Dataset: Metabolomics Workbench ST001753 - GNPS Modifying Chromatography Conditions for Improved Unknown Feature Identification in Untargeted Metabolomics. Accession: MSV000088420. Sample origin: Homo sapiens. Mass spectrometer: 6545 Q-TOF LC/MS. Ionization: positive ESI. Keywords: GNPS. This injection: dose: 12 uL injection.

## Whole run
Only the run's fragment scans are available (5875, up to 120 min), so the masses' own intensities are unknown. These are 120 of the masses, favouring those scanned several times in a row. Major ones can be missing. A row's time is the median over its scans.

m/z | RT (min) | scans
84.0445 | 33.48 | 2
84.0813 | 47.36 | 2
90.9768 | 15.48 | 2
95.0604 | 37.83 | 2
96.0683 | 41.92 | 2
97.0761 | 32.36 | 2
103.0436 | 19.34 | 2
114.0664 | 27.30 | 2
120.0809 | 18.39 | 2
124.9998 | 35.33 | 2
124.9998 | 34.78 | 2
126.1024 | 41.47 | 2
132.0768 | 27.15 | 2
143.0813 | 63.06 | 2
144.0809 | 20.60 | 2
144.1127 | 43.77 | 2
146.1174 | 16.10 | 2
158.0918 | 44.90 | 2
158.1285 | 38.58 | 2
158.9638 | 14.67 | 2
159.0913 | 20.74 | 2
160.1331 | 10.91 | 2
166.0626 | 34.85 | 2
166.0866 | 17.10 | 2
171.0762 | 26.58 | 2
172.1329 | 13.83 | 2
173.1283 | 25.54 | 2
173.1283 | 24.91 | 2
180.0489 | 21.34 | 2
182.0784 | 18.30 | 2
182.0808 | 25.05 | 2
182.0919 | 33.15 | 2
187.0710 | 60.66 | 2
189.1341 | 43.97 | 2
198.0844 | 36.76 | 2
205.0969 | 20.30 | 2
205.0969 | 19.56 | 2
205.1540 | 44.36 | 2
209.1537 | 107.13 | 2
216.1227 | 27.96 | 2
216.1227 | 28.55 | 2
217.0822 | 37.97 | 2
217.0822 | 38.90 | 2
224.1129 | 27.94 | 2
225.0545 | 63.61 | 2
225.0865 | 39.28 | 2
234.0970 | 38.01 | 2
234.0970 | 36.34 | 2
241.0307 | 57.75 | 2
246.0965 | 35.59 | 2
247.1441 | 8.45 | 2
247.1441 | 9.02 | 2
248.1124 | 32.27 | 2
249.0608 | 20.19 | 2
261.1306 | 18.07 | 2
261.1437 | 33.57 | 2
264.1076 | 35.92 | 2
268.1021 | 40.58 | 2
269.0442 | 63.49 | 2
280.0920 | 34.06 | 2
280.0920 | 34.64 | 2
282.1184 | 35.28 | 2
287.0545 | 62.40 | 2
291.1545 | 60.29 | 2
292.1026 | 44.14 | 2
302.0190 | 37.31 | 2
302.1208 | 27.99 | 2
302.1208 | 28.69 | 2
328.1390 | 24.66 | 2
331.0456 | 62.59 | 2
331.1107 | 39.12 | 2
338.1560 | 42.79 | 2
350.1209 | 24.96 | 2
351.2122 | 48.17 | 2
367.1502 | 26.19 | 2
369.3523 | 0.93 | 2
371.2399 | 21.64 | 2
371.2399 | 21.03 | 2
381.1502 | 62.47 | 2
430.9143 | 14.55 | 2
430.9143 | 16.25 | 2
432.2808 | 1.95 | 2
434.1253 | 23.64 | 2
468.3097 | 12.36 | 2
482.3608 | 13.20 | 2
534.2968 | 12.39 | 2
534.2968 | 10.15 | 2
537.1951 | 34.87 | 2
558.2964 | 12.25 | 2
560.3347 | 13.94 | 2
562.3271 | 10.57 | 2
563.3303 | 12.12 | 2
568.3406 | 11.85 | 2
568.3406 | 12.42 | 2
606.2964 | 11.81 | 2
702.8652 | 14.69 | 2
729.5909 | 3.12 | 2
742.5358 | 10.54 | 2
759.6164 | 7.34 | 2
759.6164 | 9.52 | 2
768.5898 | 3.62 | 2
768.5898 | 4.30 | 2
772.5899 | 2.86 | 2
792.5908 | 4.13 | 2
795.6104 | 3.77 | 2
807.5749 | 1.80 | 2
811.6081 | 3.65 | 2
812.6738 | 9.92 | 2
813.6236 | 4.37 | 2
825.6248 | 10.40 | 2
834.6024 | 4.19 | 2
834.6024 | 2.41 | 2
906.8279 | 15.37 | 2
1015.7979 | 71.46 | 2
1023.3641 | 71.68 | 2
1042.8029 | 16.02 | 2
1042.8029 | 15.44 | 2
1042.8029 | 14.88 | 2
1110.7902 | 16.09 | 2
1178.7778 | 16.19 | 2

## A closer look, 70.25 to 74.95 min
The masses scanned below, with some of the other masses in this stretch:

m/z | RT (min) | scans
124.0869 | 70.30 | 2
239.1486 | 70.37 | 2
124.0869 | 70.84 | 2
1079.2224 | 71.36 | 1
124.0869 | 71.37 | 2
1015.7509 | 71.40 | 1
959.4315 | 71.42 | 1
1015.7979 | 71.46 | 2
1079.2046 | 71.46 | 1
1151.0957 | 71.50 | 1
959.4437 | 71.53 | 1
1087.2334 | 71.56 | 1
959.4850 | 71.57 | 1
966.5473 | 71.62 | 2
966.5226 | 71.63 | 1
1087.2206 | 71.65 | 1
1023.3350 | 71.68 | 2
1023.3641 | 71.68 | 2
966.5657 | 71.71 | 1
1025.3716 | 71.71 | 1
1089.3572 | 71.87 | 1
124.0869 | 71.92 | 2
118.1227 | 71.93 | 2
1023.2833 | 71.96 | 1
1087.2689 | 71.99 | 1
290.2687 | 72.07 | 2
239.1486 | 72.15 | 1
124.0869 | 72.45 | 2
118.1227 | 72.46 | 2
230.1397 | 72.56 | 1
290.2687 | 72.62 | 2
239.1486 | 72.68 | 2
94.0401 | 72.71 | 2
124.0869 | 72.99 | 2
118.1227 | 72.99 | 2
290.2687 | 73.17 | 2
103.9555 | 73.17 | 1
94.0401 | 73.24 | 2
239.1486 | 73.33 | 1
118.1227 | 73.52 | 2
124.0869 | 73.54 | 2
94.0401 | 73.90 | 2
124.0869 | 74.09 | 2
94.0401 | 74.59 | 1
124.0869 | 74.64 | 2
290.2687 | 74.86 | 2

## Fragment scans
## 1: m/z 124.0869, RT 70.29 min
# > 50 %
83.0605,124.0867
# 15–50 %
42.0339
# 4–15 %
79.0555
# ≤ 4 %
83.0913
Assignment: The ion is C6H10N3+. Confidence 1.00.

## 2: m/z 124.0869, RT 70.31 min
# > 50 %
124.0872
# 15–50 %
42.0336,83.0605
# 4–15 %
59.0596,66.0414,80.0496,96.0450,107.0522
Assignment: The ion is C6H10N3+. Confidence 1.00.

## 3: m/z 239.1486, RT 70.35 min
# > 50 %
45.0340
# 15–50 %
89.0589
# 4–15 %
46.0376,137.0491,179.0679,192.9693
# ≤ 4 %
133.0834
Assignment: Fragments: 89.0589 C4H9O2+, 45.0340 C2H5O+. C10H23O6+; most likely C10H22O6 as [M+H]+. No structure assigned. Confidence 0.96.
Ranked candidates for C10H22O6 [M+H]+: pentaethylene glycol, OCCOCCOCCOCCOCCO, p=50% | not listed, p=50%

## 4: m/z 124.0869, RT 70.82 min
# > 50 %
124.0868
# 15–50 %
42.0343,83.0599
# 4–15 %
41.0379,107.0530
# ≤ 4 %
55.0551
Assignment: Fragment formulas: 83.0599 C4H7N2+, 42.0343 C2H4N+. The ion is C6H10N3+. Confidence 1.00.

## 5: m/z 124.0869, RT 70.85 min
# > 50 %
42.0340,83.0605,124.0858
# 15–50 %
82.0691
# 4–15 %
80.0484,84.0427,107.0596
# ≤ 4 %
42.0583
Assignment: The ion is C6H10N3+. Confidence 1.00.

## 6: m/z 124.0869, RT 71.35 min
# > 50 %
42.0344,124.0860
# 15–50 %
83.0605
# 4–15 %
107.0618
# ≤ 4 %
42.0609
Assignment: C6H10N3+; most likely C6H9N3 as [M+H]+. No structure assigned. Confidence 0.99.
Ranked candidates for C6H9N3 [M+H]+: 2,4,6-trimethyl-1,3,5-triazine, Cc1nc(C)nc(C)n1, p=11% | Cyanomethine, Cc1cc(N)nc(C)n1, p=9% | 2,5-dimethylpyrimidin-4-amine, Cc1ncc(C)c(N)n1, p=3% | not listed, p=77%

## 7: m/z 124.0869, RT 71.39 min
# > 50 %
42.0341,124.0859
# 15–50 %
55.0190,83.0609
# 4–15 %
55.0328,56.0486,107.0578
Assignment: Peaks explained: 83.0609 C4H7N2+, 42.0341 C2H4N+. The ion is C6H10N3+. Confidence 1.00.

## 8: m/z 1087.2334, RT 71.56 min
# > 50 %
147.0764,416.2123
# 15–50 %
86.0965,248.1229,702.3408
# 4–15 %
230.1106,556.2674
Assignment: Low-mass fragments fit 147.0764 C5H11N2O3+, 86.0965 C5H12N+. Often a marker: 86.0965 (leucine or isoleucine immonium); isomers are possible.

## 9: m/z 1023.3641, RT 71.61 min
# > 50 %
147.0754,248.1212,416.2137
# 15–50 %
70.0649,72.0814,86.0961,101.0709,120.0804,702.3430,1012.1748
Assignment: Low-mass fragments fit 120.0804 C8H10N+, 101.0709 C4H9N2O+, 86.0961 C5H12N+, 72.0814 C4H10N+, 70.0649 C4H8N+. Often a marker: 120.0804 (phenylalanine immonium), 86.0961 (leucine or isoleucine immonium), 70.0649 (proline immonium); isomers are possible.

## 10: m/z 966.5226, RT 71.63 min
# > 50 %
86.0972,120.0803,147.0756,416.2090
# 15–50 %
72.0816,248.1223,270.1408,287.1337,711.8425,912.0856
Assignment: Low-mass fragments fit 147.0756 C5H11N2O3+, 120.0803 C8H10N+. Often a marker: 120.0803 (phenylalanine immonium); isomers are possible.

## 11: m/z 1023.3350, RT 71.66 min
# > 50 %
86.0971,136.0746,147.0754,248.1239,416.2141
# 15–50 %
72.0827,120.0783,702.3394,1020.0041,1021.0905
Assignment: Low-mass fragments fit 147.0754 C5H11N2O3+, 86.0971 C5H12N+. Often a marker: 86.0971 (leucine or isoleucine immonium); isomers are possible.

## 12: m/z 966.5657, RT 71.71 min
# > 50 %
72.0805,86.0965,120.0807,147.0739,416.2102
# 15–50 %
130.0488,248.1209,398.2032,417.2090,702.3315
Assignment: C49H76N9O11+; most likely C49H75N9O11 as [M+H]+. No structure assigned. Confidence 0.77.
Ranked candidates for C49H75N9O11 [M+H]+: CCC(C)C(NC(=O)CN)C(=O)NC(CC(C)C)C(=O)NCC(=O)NC(Cc1ccccc1)C(=O)NC(C(=O)NC(Cc1ccccc1)C(=O)NC(C(=O)NC(CC(C)C)C(=O)O)C(C)O)C(C)C, p=44% | CCC(C)C(NC(=O)CN)C(=O)NC(CC(C)C)C(=O)NCC(=O)NC(Cc1ccccc1)C(=O)NC(C(=O)NC(Cc1ccccc1)C(=O)OC(C)C(N)C(=O)NC(CC(C)C)C(=O)O)C(C)C, p=4% | CCC(C)C(NC(=O)CN)C(=O)NC(CC(C)C)C(=O)NCNC(=O)C(Cc1ccccc1)C(=O)NC(C(=O)NC(Cc1ccccc1)C(=O)NC(C(=O)NC(CC(C)C)C(=O)O)C(C)O)C(C)C, p=3% | CCC(C)C(NC(=O)CN)C(=O)NC(CC(C)C)C(=O)NCC(=O)NC(Cc1ccccc1)C(=O)NC(C(=O)NC(Cc1ccccc1)C(=O)NC(NC(=O)C(CC(C)C)C(=O)O)C(C)O)C(C)C, p=3% | not listed, p=46%

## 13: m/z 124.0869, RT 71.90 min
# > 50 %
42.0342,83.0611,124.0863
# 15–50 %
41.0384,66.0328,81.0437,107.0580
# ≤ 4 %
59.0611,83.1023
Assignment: Assigned ions: 83.0611 C4H7N2+, 42.0342 C2H4N+, 41.0384 C3H5+. The ion is C6H10N3+. Confidence 0.98.

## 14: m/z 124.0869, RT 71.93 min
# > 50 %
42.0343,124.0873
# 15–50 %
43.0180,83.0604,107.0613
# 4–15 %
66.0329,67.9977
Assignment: The ion is C6H10N3+. Confidence 1.00.

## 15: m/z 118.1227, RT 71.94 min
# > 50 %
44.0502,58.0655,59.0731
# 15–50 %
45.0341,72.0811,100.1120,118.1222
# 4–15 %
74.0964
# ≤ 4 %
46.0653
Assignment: Precursor loses H2O to 100.1120, C2H6O to 72.0811. Peaks explained: 58.0655 C3H8N+, 44.0502 C2H6N+. Likely N,N-Diethylethanolamine, CCN(CC)CCO (C6H15NO, [M+H]+). Confidence 0.80.
Ranked candidates for C6H15NO [M+H]+: N,N-Diethylethanolamine, CCN(CC)CCO, p=80% | not listed, p=20%

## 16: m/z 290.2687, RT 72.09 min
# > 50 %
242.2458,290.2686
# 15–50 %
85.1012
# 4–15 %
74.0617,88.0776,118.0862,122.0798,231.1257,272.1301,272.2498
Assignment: The ion is C16H36NO3+. A better scan would help confirm this.

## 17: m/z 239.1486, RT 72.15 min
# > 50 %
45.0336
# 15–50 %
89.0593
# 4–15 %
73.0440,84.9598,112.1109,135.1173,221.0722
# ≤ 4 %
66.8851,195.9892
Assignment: Likely pentaethylene glycol, OCCOCCOCCOCCOCCO (C10H22O6, [M+H]+). Confidence 0.75. Likely class: Organooxygen compounds. A better scan would help confirm this.
Ranked candidates for C10H22O6 [M+H]+: pentaethylene glycol, OCCOCCOCCOCCOCCO, p=75% | not listed, p=25%

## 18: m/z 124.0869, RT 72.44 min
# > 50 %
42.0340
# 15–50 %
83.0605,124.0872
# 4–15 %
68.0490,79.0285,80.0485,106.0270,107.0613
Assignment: Assigned ions: 83.0605 C4H7N2+, 79.0285 C4H3N2+, 42.0340 C2H4N+. The ion is C6H10N3+. Confidence 1.00.

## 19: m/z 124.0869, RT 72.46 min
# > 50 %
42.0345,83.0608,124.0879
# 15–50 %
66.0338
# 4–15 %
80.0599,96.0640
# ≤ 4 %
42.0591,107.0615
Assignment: Fragments: 83.0608 C4H7N2+, 66.0338 C4H4N+, 42.0345 C2H4N+. The ion is C6H10N3+. Confidence 0.98.

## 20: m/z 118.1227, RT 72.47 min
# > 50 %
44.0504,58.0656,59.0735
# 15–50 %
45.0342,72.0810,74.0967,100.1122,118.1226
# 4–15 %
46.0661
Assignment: Precursor loses H2O to 100.1122, C2H6O to 72.0810. Fragment formulas: 100.1122 C6H14N+, 72.0810 C4H10N+, 58.0656 C3H8N+, 44.0504 C2H6N+. Likely N,N-Diethylethanolamine, CCN(CC)CCO (C6H15NO, [M+H]+). Confidence 0.80.
Ranked candidates for C6H15NO [M+H]+: N,N-Diethylethanolamine, CCN(CC)CCO, p=80% | not listed, p=20%

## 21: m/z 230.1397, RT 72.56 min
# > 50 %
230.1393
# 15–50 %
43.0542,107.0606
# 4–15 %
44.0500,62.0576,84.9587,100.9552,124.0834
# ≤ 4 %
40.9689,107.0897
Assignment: The ion is C12H16N5+. A better scan would help confirm this. Confidence 0.92.

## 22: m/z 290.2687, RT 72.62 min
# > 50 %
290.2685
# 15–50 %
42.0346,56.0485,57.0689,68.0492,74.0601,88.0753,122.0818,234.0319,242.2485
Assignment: Tentatively N,N-bis(2-hydroxyethyl)dodecan-1-amine oxide, CCCCCCCCCCCC[N+]([O-])(CCO)CCO or a related isomer (C16H35NO3, [M+H]+). A better scan would help confirm this. Confidence 0.60.

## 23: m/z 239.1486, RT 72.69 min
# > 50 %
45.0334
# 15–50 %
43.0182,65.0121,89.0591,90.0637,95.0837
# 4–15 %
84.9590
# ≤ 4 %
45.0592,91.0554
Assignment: [M+H]+ of C10H22O6; best candidate, uncertain: pentaethylene glycol, OCCOCCOCCOCCOCCO. Confidence 0.61. Likely class: Organooxygen compounds. A better scan would help confirm this.
Ranked candidates for C10H22O6 [M+H]+: pentaethylene glycol, OCCOCCOCCOCCOCCO, p=61% | not listed, p=39%

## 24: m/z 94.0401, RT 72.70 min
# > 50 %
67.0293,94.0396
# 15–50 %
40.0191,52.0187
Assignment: C4H4N3+; most likely C4H3N3 as [M+H]+. No structure assigned. Confidence 0.99.
Ranked candidates for C4H3N3 [M+H]+: 1H-imidazole-5-carbonitrile, N#Cc1cnc[nH]1, p=8% | 2-(aminomethylidene)propanedinitrile, N#CC(C#N)=CN, p=7% | not listed, p=85%

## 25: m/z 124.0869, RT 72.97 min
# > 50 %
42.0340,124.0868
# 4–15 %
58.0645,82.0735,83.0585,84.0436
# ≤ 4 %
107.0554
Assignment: C6H10N3+; most likely C6H9N3 as [M+H]+. No structure assigned. A better scan would help confirm this. Confidence 0.91.
Ranked candidates for C6H9N3 [M+H]+: 3,3'-Iminobispropanenitrile, N#CCCNCCC#N, p=43% | 2,5-dimethylpyrimidin-4-amine, Cc1ncc(C)c(N)n1, p=3% | 2-amino-4,6-dimethylpyrimidine, Cc1cc(C)nc(N)n1, p=3% | not listed, p=51%

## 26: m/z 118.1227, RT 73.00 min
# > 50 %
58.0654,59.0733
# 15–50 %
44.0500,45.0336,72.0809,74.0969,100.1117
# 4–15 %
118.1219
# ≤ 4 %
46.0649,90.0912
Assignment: Precursor loses H2O to 100.1117, C2H6O to 72.0809. Fragment formulas: 100.1117 C6H14N+, 72.0809 C4H10N+, 58.0654 C3H8N+, 44.0500 C2H6N+. Likely N,N-Diethylethanolamine, CCN(CC)CCO (C6H15NO, [M+H]+). Confidence 0.80.
Ranked candidates for C6H15NO [M+H]+: N,N-Diethylethanolamine, CCN(CC)CCO, p=80% | not listed, p=20%

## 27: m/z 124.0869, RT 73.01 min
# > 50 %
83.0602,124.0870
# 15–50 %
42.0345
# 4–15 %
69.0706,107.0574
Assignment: Peaks explained: 83.0602 C4H7N2+, 69.0706 C5H9+, 42.0345 C2H4N+. The ion is C6H10N3+. Confidence 1.00.

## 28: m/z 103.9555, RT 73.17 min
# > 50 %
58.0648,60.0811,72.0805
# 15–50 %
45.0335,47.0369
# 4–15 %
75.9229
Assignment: Unassigned.

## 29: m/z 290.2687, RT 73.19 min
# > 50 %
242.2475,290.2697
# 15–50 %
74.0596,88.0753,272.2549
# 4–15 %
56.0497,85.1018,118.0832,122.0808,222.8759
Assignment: Tentatively N,N-bis(2-hydroxyethyl)dodecan-1-amine oxide, CCCCCCCCCCCC[N+]([O-])(CCO)CCO or a related isomer (C16H35NO3, [M+H]+). Confidence 0.50.
Ranked candidates for C16H35NO3 [M+H]+: N,N-bis(2-hydroxyethyl)dodecan-1-amine oxide, CCCCCCCCCCCC[N+]([O-])(CCO)CCO, p=38% | not listed, p=62%

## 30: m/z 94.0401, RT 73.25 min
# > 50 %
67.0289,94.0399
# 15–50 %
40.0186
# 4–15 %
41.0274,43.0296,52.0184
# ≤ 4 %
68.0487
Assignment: C4H4N3+; most likely C4H3N3 as [M+H]+. No structure assigned. Confidence 0.99.
Ranked candidates for C4H3N3 [M+H]+: 1H-imidazole-5-carbonitrile, N#Cc1cnc[nH]1, p=8% | 2-(aminomethylidene)propanedinitrile, N#CC(C#N)=CN, p=7% | not listed, p=85%

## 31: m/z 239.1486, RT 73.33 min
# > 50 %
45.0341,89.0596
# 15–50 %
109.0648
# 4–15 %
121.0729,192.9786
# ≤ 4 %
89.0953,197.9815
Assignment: Likely pentaethylene glycol, OCCOCCOCCOCCOCCO (C10H22O6, [M+H]+). A better scan would help confirm this. Confidence 0.72.
Ranked candidates for C10H22O6 [M+H]+: pentaethylene glycol, OCCOCCOCCOCCOCCO, p=72% | not listed, p=28%

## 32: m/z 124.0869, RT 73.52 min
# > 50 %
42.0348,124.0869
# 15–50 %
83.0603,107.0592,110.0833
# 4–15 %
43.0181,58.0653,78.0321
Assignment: Precursor loses NH3 to 107.0592. The ion is C6H10N3+. A better scan would help confirm this. Confidence 0.98.

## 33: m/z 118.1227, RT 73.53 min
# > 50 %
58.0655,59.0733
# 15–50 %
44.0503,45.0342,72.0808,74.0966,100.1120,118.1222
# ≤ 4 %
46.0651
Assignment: Precursor loses H2O to 100.1120, C2H6O to 72.0808. Likely N,N-Diethylethanolamine, CCN(CC)CCO (C6H15NO, [M+H]+). Confidence 0.80.
Ranked candidates for C6H15NO [M+H]+: N,N-Diethylethanolamine, CCN(CC)CCO, p=80% | not listed, p=20%

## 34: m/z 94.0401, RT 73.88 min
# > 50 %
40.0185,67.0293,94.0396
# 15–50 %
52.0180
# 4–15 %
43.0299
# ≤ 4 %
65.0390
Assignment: C4H4N3+; most likely C4H3N3 as [M+H]+. No structure assigned. Confidence 0.99.
Ranked candidates for C4H3N3 [M+H]+: 1H-imidazole-5-carbonitrile, N#Cc1cnc[nH]1, p=8% | 2-(aminomethylidene)propanedinitrile, N#CC(C#N)=CN, p=7% | not listed, p=85%

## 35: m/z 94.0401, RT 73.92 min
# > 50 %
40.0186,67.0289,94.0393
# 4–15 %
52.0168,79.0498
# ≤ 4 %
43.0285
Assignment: Assigned product ions: 67.0289 C3H3N2+, 40.0186 C2H2N+. C4H4N3+; most likely C4H3N3 as [M+H]+. No structure assigned. Confidence 0.98.
Ranked candidates for C4H3N3 [M+H]+: 1H-imidazole-5-carbonitrile, N#Cc1cnc[nH]1, p=8% | 2-(aminomethylidene)propanedinitrile, N#CC(C#N)=CN, p=7% | not listed, p=85%

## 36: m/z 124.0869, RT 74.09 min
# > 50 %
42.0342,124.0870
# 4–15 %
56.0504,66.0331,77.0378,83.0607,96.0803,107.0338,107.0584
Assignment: C6H10N3+; most likely C6H9N3 as [M+H]+. No structure assigned. Confidence 0.95.
Ranked candidates for C6H9N3 [M+H]+: 2,4,6-trimethyl-1,3,5-triazine, Cc1nc(C)nc(C)n1, p=11% | Cyanomethine, Cc1cc(N)nc(C)n1, p=9% | 2,5-dimethylpyrimidin-4-amine, Cc1ncc(C)c(N)n1, p=3% | not listed, p=77%

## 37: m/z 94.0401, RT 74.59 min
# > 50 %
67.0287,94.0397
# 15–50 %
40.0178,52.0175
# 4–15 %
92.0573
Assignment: Assigned product ions: 67.0287 C3H3N2+, 52.0175 C3H2N+, 40.0178 C2H2N+. C4H4N3+; most likely C4H3N3 as [M+H]+. No structure assigned. Confidence 0.99.
Ranked candidates for C4H3N3 [M+H]+: 1H-imidazole-5-carbonitrile, N#Cc1cnc[nH]1, p=8% | 2-(aminomethylidene)propanedinitrile, N#CC(C#N)=CN, p=7% | not listed, p=85%

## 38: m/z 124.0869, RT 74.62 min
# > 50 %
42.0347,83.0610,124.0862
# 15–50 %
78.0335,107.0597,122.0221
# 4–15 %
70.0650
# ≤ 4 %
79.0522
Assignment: The ion is C6H10N3+. Confidence 1.00.

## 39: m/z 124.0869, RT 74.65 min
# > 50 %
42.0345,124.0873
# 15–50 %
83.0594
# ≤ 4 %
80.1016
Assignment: Fragment formulas: 83.0594 C4H7N2+, 42.0345 C2H4N+. The ion is C6H10N3+. Confidence 0.96.

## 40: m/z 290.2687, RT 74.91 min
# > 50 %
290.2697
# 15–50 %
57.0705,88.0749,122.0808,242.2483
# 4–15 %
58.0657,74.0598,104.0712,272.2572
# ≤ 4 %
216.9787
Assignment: Assigned ions: 242.2483 C15H32NO+, 57.0705 C4H9+. The ion is C16H36NO3+. Confidence 0.99.

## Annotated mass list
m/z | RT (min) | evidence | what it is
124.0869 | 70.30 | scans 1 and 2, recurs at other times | C6H10N3+ (perhaps background, or a peak's tail)
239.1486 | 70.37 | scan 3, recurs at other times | probably C10H22O6 [M+H]+ (perhaps background, or a peak's tail)
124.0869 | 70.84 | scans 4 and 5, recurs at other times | C6H10N3+ (perhaps background, or a peak's tail)
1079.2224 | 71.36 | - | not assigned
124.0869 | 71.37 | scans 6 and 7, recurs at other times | probably C6H9N3 [M+H]+ (perhaps background, or a peak's tail)
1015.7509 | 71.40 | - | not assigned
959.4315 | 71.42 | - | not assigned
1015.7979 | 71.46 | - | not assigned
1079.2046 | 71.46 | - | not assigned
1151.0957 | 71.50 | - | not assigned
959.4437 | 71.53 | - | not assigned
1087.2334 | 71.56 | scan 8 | not assigned
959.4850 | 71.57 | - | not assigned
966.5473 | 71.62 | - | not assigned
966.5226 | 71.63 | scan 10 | not assigned
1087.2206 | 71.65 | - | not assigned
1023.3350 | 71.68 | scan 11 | not assigned
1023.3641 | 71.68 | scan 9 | not assigned
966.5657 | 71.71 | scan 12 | probably C49H75N9O11 [M+H]+
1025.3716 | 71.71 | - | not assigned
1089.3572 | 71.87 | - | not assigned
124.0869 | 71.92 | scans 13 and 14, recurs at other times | C6H10N3+ (perhaps background, or a peak's tail)
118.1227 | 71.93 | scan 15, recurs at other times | likely N,N-Diethylethanolamine, C6H15NO [M+H]+, usually a lab contaminant (perhaps background, or a peak's tail)
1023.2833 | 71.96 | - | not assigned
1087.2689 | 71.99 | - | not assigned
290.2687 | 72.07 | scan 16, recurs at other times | probably C16H36NO3+ (perhaps background, or a peak's tail)
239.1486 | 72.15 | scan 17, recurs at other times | likely pentaethylene glycol, C10H22O6 [M+H]+, usually a lab contaminant (perhaps background, or a peak's tail)
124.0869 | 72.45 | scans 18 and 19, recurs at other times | C6H10N3+ (perhaps background, or a peak's tail)
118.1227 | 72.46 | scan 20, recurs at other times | likely N,N-Diethylethanolamine, C6H15NO [M+H]+, usually a lab contaminant (perhaps background, or a peak's tail)
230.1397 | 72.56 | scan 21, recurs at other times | probably C12H16N5+ (perhaps background, or a peak's tail)
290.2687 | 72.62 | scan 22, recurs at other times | tentatively N,N-bis(2-hydroxyethyl)dodecan-1-amine oxide or an isomer, C16H35NO3 [M+H]+, usually a lab contaminant (perhaps background, or a peak's tail)
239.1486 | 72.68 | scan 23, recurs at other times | tentatively pentaethylene glycol, C10H22O6 [M+H]+, usually a lab contaminant (perhaps background, or a peak's tail)
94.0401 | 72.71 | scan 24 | probably C4H3N3 [M+H]+
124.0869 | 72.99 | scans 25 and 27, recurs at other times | probably C6H9N3 [M+H]+ (perhaps background, or a peak's tail)
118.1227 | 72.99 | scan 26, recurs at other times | likely N,N-Diethylethanolamine, C6H15NO [M+H]+, usually a lab contaminant (perhaps background, or a peak's tail)
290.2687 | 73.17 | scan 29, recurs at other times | tentatively N,N-bis(2-hydroxyethyl)dodecan-1-amine oxide or an isomer, C16H35NO3 [M+H]+, usually a lab contaminant (perhaps background, or a peak's tail)
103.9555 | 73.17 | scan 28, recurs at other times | not assigned (perhaps background, or a peak's tail)
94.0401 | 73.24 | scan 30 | probably C4H3N3 [M+H]+
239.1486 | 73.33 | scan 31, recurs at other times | likely pentaethylene glycol, C10H22O6 [M+H]+, usually a lab contaminant (perhaps background, or a peak's tail)
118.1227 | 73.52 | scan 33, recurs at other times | likely N,N-Diethylethanolamine, C6H15NO [M+H]+, usually a lab contaminant (perhaps background, or a peak's tail)
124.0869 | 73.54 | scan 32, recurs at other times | probably C6H10N3+ (perhaps background, or a peak's tail)
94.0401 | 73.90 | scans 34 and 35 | probably C4H3N3 [M+H]+
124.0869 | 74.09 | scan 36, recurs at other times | probably C6H9N3 [M+H]+ (perhaps background, or a peak's tail)
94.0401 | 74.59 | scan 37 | probably C4H3N3 [M+H]+
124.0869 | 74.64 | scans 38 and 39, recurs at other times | C6H10N3+ (perhaps background, or a peak's tail)
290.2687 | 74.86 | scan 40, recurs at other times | C16H36NO3+ (perhaps background, or a peak's tail)